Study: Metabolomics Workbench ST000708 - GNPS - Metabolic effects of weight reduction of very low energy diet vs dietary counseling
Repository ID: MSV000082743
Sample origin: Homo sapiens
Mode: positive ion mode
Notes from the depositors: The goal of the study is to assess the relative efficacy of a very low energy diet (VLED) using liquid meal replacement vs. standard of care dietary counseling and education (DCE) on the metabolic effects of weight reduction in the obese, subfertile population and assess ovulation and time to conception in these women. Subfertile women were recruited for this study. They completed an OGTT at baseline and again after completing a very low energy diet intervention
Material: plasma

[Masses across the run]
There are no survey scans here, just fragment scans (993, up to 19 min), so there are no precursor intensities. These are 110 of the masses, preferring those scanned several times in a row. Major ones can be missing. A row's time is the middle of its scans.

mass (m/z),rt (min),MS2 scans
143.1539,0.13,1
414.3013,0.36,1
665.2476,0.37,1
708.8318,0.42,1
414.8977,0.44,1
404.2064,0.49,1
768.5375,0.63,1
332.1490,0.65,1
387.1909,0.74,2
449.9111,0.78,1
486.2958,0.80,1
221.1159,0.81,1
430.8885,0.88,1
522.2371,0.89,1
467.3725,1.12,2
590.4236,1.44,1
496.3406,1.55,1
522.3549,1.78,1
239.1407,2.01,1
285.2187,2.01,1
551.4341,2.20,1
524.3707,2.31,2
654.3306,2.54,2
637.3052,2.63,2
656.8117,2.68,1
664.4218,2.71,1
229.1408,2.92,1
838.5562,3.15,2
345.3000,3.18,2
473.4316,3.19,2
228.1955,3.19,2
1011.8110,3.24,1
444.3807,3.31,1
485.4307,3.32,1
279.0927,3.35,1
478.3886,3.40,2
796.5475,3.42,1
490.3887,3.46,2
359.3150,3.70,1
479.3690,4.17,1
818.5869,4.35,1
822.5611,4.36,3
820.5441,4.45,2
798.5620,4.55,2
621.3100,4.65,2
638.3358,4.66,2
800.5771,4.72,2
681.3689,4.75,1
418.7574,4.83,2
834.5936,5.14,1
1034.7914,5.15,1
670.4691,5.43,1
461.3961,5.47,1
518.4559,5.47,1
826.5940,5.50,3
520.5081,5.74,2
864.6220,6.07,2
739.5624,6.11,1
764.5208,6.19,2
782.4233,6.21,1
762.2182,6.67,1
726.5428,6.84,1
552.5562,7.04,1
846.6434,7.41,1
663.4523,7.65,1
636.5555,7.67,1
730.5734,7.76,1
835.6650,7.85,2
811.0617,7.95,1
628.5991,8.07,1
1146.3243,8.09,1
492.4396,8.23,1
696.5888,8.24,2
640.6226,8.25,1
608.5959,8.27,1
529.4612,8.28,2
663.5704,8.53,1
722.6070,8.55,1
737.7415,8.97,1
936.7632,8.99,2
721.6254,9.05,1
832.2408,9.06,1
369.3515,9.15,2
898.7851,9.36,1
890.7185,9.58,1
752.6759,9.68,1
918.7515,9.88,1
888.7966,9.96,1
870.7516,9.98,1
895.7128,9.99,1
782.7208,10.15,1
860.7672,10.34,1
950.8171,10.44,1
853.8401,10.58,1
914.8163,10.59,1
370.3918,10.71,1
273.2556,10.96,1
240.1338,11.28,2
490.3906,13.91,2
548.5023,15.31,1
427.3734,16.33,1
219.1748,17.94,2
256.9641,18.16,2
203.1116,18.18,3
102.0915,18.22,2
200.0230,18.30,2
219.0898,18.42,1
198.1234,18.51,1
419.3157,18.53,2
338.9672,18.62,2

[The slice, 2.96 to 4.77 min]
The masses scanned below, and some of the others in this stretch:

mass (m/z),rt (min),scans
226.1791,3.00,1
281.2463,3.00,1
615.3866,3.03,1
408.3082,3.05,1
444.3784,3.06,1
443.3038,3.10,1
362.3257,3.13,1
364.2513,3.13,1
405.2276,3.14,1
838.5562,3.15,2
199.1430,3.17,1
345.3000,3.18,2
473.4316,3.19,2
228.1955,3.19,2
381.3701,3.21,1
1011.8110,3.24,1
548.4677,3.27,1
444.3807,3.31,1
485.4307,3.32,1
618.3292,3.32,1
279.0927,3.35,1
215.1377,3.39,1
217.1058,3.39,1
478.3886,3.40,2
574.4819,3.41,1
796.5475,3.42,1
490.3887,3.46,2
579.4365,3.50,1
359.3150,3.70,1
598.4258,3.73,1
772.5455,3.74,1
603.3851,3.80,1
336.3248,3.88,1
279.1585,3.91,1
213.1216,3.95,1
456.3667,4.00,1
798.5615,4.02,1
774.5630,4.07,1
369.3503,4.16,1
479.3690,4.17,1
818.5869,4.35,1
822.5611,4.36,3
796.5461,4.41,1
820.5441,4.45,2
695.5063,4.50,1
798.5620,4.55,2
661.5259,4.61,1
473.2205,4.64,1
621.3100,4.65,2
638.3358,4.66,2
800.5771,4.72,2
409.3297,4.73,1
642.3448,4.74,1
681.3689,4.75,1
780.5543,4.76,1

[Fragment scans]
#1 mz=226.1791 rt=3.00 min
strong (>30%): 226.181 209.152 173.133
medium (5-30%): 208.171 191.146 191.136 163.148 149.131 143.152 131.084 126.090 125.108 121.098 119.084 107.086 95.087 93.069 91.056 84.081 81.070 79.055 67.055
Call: Mass differences fit NH3 to 209.152. Fragments with one fitting formula: 163.148 C12H19+, 107.086 C8H11+, 93.069 C7H9+, 84.081 C5H10N+, 81.070 C6H9+, 67.055 C5H7+. Possible markers: 84.081 (lysine or pipecolate immonium).

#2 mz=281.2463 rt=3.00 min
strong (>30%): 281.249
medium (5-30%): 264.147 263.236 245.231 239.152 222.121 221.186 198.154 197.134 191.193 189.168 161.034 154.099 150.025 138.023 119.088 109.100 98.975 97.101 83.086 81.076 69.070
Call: Mass differences fit H2O to 263.236. Fragments with one fitting formula: 97.101 C7H13+, 83.086 C6H11+, 69.070 C5H9+.

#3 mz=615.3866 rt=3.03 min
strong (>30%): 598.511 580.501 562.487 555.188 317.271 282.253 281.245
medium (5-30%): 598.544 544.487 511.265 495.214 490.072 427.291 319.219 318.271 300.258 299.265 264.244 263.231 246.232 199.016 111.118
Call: Tentative composition C34H56NaO8+. Another ion of the same compound would help confirm this.

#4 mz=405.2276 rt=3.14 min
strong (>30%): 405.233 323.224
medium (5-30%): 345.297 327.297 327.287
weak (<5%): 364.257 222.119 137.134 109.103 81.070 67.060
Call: Formula candidates: C24H29N4O2+ 0.17.

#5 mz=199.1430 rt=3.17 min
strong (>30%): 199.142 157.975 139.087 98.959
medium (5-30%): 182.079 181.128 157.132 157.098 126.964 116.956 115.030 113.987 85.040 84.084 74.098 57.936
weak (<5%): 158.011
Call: Mass differences fit C2H2O to 157.132. Fragments with one fitting formula: 139.087 C7H11N2O+, 85.040 C3H5N2O+.

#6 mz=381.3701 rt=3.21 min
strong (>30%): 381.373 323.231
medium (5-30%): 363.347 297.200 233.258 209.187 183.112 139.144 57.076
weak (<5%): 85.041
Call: Tentative composition C25H49O2+. A better scan would help confirm this.

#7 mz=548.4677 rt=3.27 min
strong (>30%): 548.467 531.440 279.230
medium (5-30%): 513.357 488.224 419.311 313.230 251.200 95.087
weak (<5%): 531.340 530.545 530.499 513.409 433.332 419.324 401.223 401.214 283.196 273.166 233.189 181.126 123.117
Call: Tentative composition C34H62NO4+.
Annotated peaks: m/z 233.189 C16H25O+ | m/z 251.200 C16H27O2+ | m/z 279.230 C18H31O2+ | m/z 531.440 C34H59O4+ | m/z 548.467 C34H62NO4+ (precursor)

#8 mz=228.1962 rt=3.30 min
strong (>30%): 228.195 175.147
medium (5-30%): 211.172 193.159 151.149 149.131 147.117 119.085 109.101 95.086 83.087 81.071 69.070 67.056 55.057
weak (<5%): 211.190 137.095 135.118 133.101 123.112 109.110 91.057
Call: The ion is C13H26NO2+. Class: Fatty Acyls.
Annotated peaks: m/z 69.070 C5H9+ | m/z 109.101 C8H13+ | m/z 119.085 C9H11+ | m/z 133.101 C10H13+ | m/z 147.117 C11H15+ | m/z 151.149 C11H19+ | m/z 175.147 C13H19+ | m/z 193.159 C13H21O+ | m/z 228.195 C13H26NO2+ (precursor)

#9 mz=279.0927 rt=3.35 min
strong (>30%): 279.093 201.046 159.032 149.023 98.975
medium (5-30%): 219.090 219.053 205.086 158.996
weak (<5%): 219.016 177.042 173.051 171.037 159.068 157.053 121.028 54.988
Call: The ion is C18H16OP+. Much of the strong signal is not assigned to this ion.

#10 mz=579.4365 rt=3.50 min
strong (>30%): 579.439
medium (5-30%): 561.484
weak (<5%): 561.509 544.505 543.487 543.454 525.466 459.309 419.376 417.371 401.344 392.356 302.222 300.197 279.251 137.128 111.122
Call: The ion is C36H60NaO4+. Another ion of the same compound would help confirm this.

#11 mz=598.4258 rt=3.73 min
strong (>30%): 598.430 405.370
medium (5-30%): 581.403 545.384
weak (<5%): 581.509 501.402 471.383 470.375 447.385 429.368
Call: Ion C33H60NO8+, likely [M+NH4]+ of C33H56O8; structure open.
Structure candidates for C33H56O8 [M+NH4]+, most likely first: CCCCCCCCCCCCCCCCCCCCCc1cc(O)cc(OC2OC(C(=O)O)C(O)C(O)C2O)c1 (in silico) (21%) | not listed (79%)
Annotated peaks: m/z 405.370 C27H49O2+ | m/z 545.384 C33H53O6+ | m/z 581.403 C33H57O8+ | m/z 598.430 C33H60NO8+ (precursor)

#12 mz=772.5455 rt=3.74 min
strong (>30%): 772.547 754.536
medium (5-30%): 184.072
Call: Tentative composition C42H79NO9P+. Another ion of the same compound would help confirm this.
Annotated peaks: m/z 184.072 C5H15NO4P+ | m/z 754.536 C42H77NO8P+ | m/z 772.547 C42H79NO9P+ (precursor)

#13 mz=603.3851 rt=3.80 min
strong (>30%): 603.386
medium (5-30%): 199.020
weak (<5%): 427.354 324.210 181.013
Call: The ion is C33H56NaO8+.
Annotated peaks: m/z 181.013 C8H5O5+ | m/z 199.020 C6H8NaO6+ | m/z 427.354 C27H48NaO2+ | m/z 603.386 C33H56NaO8+ (precursor)

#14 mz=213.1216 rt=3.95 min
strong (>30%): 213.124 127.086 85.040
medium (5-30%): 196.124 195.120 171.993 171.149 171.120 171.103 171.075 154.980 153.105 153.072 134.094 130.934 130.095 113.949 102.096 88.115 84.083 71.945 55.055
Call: Fragments with one fitting formula: 171.075 C7H11N2O3+, 127.086 C6H11N2O+, 55.055 C4H7+.

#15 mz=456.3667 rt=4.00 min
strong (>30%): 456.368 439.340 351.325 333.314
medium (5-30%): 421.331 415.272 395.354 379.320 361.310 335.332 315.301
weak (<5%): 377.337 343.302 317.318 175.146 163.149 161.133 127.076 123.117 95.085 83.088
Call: Ion C26H50NO5+, likely [M+NH4]+ of C26H46O5; structure open. Class: Fatty Acyls.
Structure candidates for C26H46O5 [M+NH4]+, most likely first: CCCCCCCCCCCCCCCCCC=C1CC(CO)(COC(C)=O)OC1=O (46%) | not listed (54%)
Annotated peaks: m/z 317.318 C23H41+ | m/z 333.314 C23H41O+ | m/z 351.325 C23H43O2+ | m/z 361.310 C24H41O2+ | m/z 379.320 C24H43O3+ | m/z 421.331 C26H45O4+ | m/z 439.340 C26H47O5+ | m/z 456.368 C26H50NO5+ (precursor)

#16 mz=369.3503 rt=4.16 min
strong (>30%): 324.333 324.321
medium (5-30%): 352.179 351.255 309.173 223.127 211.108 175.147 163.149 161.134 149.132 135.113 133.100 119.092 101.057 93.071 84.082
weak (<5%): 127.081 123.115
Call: Fragments with one fitting formula: 149.132 C11H17+, 135.113 C5H15N2O2+, 133.100 C10H13+.

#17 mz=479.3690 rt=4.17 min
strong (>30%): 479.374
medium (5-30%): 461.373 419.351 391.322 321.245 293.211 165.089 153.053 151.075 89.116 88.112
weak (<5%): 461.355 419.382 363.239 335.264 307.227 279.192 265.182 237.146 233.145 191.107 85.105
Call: Tentative composition C29H51O5+. May be an in-source fragment.

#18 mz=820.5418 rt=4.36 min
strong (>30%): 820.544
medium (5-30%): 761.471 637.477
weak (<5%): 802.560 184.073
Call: Ion C44H80NNaO9P+, likely [M+Na]+ of C44H80NO9P; structure open. Class: Glycerophospholipids.
Annotated peaks: m/z 761.471 C41H71NaO9P+ | m/z 820.544 C44H80NNaO9P+ (precursor)

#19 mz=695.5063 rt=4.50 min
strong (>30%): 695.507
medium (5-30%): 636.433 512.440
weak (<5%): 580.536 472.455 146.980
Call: Ion C37H73N2NaO6P+, likely [M+Na]+ of C37H73N2O6P; structure open. Class: Sphingolipids.
Annotated peaks: m/z 512.440 C32H59NNaO2+ | m/z 636.433 C34H64NNaO6P+ | m/z 695.507 C37H73N2NaO6P+ (precursor)

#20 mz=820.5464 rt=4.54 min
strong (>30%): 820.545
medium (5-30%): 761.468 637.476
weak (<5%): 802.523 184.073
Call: Ion C44H80NNaO9P+, likely [M+Na]+ of C44H80NO9P; structure open.
Annotated peaks: m/z 761.468 C41H71NaO9P+ | m/z 820.545 C44H80NNaO9P+ (precursor)

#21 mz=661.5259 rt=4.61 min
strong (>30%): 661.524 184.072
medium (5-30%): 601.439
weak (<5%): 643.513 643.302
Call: Level 3: SM 31:1;O2 | C36H73N2O6P | [M+H]+.

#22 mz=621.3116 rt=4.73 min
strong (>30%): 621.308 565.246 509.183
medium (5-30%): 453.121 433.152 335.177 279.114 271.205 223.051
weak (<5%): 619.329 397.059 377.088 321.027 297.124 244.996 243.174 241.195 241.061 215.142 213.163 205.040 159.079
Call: Ion C33H51O7P2+, likely [M+H]+ of C33H50O7P2; structure open. Class: Benzene and substituted derivatives.
Annotated peaks: m/z 215.142 C15H19O+ | m/z 223.051 C11H12O3P+ | m/z 271.205 C19H27O+ | m/z 279.114 C15H20O3P+ | m/z 335.177 C19H28O3P+ | m/z 397.059 C17H19O7P2+ | m/z 433.152 C19H31O7P2+ | m/z 453.121 C21H27O7P2+ | m/z 509.183 C25H35O7P2+ | m/z 565.246 C29H43O7P2+ | m/z 621.308 C33H51O7P2+ (precursor)

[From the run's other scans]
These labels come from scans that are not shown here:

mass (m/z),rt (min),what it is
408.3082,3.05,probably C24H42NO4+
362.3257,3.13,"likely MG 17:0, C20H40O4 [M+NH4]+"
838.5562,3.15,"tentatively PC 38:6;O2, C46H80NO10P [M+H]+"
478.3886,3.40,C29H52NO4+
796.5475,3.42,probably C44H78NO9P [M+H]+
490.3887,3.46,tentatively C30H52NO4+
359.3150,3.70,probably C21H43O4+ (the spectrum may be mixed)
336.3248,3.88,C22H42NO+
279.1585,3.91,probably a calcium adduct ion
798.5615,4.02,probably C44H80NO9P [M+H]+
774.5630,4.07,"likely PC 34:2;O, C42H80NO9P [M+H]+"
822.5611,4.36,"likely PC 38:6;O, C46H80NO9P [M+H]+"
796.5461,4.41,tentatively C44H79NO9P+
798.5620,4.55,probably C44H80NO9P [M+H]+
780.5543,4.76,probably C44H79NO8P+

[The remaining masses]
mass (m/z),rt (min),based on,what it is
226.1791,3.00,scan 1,unknown
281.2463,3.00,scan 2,unknown
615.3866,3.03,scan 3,tentatively C34H56NaO8+
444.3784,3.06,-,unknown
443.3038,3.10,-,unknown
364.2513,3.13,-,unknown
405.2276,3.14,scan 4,unknown
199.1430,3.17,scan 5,unknown
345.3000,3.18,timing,probably [M+H]+ of the molecule that gives 362.3257 (likely MG 17:0)
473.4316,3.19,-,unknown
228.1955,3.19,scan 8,C13H26NO2+
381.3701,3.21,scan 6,tentatively C25H49O2+
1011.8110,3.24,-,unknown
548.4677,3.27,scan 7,tentatively C34H62NO4+
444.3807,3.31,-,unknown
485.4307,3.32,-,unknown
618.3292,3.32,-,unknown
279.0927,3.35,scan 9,probably C18H16OP+ (the spectrum may be mixed)
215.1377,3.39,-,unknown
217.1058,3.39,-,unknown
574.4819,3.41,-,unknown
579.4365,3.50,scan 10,probably C36H60NaO4+
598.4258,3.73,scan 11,probably C33H56O8 [M+NH4]+
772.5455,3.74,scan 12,tentatively C42H79NO9P+
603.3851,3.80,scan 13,C33H56NaO8+
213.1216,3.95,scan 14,unknown
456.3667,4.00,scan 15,probably C26H46O5 [M+NH4]+
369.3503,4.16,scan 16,unknown
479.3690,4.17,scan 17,tentatively C29H51O5+
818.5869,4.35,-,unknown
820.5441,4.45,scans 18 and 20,probably C44H80NO9P [M+Na]+
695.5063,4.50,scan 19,probably C37H73N2O6P [M+Na]+
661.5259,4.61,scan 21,"SM 31:1;O2, C36H73N2O6P [M+H]+"
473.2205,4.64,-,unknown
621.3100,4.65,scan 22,probably C33H50O7P2 [M+H]+
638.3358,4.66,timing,probably [M+NH4]+ of the molecule that gives 621.3100 (C33H50O7P2)
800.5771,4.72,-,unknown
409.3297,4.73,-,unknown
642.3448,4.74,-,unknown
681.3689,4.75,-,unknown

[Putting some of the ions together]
- At 3.13 min, 2 masses probably come from one molecule, likely MG 17:0 (C20H40O4): 362.3257 [M+NH4]+ and 345.3000 [M+H]+.
- At 4.65 min, 2 masses probably come from one molecule, C33H50O7P2: 621.3100 [M+H]+ and 638.3358 [M+NH4]+.